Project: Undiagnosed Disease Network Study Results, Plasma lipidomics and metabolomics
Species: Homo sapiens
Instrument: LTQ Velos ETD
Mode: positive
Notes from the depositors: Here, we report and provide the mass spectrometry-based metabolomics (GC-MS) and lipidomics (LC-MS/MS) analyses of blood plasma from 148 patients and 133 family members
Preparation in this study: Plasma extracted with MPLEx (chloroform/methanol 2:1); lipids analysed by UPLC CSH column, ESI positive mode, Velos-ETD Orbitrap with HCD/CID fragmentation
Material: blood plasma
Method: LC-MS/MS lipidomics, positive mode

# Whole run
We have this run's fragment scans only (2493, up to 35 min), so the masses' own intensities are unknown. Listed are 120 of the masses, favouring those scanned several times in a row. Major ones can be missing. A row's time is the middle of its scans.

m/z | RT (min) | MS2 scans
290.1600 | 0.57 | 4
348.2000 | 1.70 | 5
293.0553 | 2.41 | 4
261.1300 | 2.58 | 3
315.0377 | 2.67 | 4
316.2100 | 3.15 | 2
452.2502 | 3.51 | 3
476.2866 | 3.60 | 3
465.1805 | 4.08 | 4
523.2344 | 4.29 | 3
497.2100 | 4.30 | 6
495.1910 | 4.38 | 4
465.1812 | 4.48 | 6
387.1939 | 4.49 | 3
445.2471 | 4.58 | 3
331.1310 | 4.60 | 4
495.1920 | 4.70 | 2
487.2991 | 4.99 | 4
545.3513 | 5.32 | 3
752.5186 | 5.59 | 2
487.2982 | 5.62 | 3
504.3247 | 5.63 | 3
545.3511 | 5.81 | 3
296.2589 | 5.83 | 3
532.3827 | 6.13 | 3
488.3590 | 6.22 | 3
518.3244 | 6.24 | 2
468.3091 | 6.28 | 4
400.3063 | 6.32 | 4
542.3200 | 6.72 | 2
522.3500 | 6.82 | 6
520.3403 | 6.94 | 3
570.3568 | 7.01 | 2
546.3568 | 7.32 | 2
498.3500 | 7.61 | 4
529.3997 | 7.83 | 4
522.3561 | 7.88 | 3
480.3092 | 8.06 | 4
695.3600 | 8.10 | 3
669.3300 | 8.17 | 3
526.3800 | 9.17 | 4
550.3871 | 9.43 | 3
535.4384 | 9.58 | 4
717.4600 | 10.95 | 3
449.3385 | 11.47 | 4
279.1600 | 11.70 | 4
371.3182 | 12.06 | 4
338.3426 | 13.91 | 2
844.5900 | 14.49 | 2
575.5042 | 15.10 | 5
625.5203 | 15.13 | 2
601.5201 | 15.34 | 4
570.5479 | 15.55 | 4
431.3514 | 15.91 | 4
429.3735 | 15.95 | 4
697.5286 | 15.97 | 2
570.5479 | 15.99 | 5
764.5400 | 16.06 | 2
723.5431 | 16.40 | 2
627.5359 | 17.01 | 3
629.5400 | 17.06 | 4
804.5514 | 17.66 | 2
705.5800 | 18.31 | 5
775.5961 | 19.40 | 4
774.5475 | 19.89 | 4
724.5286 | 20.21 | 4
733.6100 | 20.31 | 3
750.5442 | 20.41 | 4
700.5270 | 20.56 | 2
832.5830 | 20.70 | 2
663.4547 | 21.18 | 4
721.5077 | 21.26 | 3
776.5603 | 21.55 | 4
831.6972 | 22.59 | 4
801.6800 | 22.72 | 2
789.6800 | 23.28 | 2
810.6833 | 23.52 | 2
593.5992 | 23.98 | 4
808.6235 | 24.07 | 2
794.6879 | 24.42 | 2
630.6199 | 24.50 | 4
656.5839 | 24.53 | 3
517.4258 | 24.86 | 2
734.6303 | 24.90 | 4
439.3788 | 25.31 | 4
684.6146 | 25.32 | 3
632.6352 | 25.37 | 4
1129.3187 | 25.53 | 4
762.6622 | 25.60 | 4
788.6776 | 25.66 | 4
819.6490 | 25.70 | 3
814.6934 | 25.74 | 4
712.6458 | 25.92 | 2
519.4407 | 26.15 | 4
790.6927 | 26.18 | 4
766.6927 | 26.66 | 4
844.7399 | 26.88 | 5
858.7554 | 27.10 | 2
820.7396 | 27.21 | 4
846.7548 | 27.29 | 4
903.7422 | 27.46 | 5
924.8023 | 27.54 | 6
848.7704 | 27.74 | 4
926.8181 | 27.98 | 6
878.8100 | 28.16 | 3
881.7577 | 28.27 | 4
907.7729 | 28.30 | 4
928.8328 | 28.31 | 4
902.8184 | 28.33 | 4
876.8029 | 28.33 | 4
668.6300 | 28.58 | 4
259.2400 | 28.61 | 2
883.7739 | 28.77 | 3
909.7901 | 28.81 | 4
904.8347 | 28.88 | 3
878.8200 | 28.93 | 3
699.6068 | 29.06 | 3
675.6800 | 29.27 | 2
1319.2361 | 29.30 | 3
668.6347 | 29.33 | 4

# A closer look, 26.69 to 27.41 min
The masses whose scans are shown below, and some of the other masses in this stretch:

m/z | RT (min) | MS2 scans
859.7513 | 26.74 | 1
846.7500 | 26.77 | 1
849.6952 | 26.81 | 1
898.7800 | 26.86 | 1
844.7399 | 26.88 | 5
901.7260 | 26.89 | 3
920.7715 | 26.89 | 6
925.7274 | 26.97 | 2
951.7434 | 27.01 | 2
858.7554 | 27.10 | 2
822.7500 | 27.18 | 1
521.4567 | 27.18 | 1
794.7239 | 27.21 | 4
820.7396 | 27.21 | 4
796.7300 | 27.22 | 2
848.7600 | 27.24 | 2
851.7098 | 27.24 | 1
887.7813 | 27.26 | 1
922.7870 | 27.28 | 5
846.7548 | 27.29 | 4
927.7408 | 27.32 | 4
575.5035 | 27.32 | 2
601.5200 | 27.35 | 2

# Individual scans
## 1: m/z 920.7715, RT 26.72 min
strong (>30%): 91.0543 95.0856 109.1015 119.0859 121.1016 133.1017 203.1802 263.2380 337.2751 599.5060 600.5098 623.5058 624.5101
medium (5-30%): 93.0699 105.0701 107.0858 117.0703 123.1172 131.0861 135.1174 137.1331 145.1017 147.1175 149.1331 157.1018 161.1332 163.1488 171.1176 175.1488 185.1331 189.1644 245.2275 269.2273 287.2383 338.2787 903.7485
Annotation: Lipid: TG 56:8 (C59H98O6, [M+NH4]+).
Peak assignments:
  91.0543: C7H7+
  93.0699: C7H9+
  95.0856: C7H11+
  105.0701: C8H9+
  107.0858: C8H11+
  109.1015: C8H13+
  117.0703: C9H9+
  119.0859: C9H11+
  121.1016: C9H13+
  123.1172: C9H15+
  131.0861: C10H11+
  133.1017: C10H13+
  135.1174: C10H15+
  137.1331: C10H17+
  145.1017: C11H13+
  147.1175: C11H15+
  149.1331: C11H17+
  157.1018: C12H13+
  161.1332: C12H17+
  163.1488: C12H19+
  171.1176: C13H15+
  175.1488: C13H19+
  185.1331: C14H17+
  189.1644: C14H21+
  203.1802: C15H23+
  245.2275: C18H29+
  263.2380: C18H31O+
  269.2273: C20H29+
  287.2383: C20H31O+
  337.2751: C21H37O3+
  599.5060: C39H67O4+
  623.5058: C41H67O4+
  624.5101: C41H68O4+•
  903.7485: C59H99O6+ loss of NH3

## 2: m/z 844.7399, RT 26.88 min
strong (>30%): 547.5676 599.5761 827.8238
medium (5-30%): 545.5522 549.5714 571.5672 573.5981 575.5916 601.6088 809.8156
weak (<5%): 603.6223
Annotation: The ion is C53H98NO6+. A better scan would help confirm this.

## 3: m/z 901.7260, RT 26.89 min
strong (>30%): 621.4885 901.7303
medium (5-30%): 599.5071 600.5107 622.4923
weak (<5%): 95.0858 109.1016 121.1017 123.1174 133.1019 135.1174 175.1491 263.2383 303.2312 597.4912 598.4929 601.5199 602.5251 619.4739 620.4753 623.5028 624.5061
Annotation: Best ion formula, uncertain: C57H98NaO6+.
Peak assignments:
  95.0858: C7H11+
  109.1016: C8H13+
  263.2383: C18H31O+
  597.4912: C39H65O4+
  599.5071: C39H67O4+
  901.7303: C57H98NaO6+ (precursor)

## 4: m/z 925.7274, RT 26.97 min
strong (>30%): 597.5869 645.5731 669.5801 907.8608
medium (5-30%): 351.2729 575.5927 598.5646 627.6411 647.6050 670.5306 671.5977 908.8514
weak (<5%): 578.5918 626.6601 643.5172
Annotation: This mass peaks at the same time as that of scan 1, and together they fit one molecule, C59H98O6, as [M+NH4]+ there and [M+Na]+ here. So this ion is probably C59H98NaO6+.

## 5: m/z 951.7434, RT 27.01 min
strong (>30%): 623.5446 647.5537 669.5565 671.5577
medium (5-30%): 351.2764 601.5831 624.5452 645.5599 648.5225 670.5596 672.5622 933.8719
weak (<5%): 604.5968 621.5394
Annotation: Best ion formula, uncertain: C61H100NaO6+. Another ion of the same compound would help confirm this.

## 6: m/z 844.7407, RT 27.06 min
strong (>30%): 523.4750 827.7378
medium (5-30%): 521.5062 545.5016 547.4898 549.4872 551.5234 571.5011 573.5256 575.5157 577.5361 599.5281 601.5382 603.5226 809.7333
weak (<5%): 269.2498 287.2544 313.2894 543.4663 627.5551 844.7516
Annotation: Best ion formula, uncertain: C53H98NO6+. Confidence 0.85.
Peak assignments:
  523.4750: C33H63O4+
  549.4872: C35H65O4+
  573.5256: C38H69O3+
  603.5226: C38H69NO4+•
  827.7378: C53H97NO5+•

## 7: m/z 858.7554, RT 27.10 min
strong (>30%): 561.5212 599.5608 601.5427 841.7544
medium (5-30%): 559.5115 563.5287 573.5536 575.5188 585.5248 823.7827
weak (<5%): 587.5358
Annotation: Best ion formula, uncertain: C54H100NO6+. Confidence 0.85.
Peak assignments:
  559.5115: C37H67O3+
  585.5248: C39H69O3+
  599.5608: C37H75O5+
  601.5427: C36H73O6+
  841.7544: C54H99NO5+•

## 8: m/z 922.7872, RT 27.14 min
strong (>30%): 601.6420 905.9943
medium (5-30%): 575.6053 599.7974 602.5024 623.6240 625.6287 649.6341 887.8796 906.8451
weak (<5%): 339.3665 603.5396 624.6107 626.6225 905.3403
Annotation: Best ion formula, uncertain: C59H104NO6+.

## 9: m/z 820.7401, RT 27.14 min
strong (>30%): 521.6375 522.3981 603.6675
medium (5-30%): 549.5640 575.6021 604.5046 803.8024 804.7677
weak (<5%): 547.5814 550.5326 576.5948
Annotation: The ion is C51H98NO6+. A better scan would help confirm this. Much of the strong signal is not assigned to this ion.

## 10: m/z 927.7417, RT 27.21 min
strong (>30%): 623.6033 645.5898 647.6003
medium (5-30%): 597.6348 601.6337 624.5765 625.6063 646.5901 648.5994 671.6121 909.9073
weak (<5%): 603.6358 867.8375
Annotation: Best ion formula, uncertain: C59H100NaO6+. A better scan would help confirm this.

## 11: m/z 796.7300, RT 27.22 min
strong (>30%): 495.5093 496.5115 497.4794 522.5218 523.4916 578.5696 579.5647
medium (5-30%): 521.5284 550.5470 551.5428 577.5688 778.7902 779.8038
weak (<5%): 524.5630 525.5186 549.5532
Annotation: Best ion formula, uncertain: C49H96NO6+. The selected precursor is its M+2 isotope peak.

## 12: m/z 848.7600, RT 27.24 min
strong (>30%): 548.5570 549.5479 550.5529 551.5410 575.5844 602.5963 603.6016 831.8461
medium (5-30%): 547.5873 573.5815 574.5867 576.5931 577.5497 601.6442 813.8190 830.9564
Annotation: Best ion formula, uncertain: C53H100NO6+. The selected precursor is its M+2 isotope peak.

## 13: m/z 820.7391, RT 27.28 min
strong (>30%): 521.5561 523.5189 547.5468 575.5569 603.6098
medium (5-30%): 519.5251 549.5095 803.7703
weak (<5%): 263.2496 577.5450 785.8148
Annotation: Best ion formula, uncertain: C51H98NO6+. A better scan would help confirm this. Confidence 0.70.
Peak assignments:
  547.5468: C37H71O2+
  603.6098: C41H79O2+

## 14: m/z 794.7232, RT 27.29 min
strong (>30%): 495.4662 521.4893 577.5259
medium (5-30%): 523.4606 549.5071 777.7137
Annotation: Best ion formula, uncertain: C49H96NO6+.

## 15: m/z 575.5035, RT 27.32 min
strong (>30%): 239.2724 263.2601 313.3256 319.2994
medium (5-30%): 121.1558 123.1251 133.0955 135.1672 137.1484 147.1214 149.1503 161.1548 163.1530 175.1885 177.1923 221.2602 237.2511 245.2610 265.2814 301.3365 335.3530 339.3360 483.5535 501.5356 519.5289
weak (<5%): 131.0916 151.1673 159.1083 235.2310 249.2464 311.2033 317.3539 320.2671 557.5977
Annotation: Best ion formula, uncertain: C37H67O4+.

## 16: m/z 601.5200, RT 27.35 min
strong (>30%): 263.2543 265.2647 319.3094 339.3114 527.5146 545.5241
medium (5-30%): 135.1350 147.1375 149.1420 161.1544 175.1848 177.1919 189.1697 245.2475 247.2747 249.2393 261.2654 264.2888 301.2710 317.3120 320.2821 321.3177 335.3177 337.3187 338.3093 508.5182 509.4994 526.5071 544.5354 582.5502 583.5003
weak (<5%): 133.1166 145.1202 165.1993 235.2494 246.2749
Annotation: Best ion formula, uncertain: C39H69O4+. A better scan would help confirm this.

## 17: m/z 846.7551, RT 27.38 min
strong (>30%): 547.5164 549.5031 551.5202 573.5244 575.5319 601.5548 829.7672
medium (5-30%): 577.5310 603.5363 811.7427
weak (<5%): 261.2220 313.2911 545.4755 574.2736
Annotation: The ion is C53H100NO6+. A better scan would help confirm this.

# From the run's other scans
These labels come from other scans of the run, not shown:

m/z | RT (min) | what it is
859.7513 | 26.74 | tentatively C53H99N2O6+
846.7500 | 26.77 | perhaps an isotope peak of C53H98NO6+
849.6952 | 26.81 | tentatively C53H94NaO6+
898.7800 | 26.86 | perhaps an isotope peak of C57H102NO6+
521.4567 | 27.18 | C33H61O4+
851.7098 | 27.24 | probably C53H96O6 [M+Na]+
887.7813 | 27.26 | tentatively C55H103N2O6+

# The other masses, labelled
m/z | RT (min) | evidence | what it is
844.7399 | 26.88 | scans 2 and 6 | probably C53H98NO6+
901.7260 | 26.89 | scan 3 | tentatively C57H98NaO6+
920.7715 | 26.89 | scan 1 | TG 56:8, C59H98O6 [M+NH4]+
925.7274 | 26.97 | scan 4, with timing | probably [M+Na]+ of the molecule that gives 920.7715 (TG 56:8)
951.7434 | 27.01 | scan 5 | tentatively C61H100NaO6+
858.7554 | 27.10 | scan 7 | tentatively C54H100NO6+
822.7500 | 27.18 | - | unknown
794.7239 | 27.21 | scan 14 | tentatively C49H96NO6+
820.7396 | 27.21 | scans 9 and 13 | probably C51H98NO6+ (the spectrum may be mixed)
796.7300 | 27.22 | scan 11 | perhaps an isotope peak of C49H96NO6+
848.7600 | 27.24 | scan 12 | perhaps an isotope peak of C53H100NO6+
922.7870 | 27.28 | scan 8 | tentatively C59H104NO6+
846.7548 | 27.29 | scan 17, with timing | probably [M+NH4]+ of the molecule that gives 851.7098 (C53H96O6)
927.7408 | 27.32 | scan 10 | tentatively C59H100NaO6+
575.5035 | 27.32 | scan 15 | tentatively C37H67O4+
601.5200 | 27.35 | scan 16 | tentatively C39H69O4+

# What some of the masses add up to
- At 26.89 min, 2 masses probably come from one molecule, TG 56:8 (C59H98O6): 920.7715 [M+NH4]+ and 925.7274 [M+Na]+.
- At 27.24 min, 2 masses probably come from one molecule, C53H96O6: 851.7098 [M+Na]+ and 846.7548 [M+NH4]+.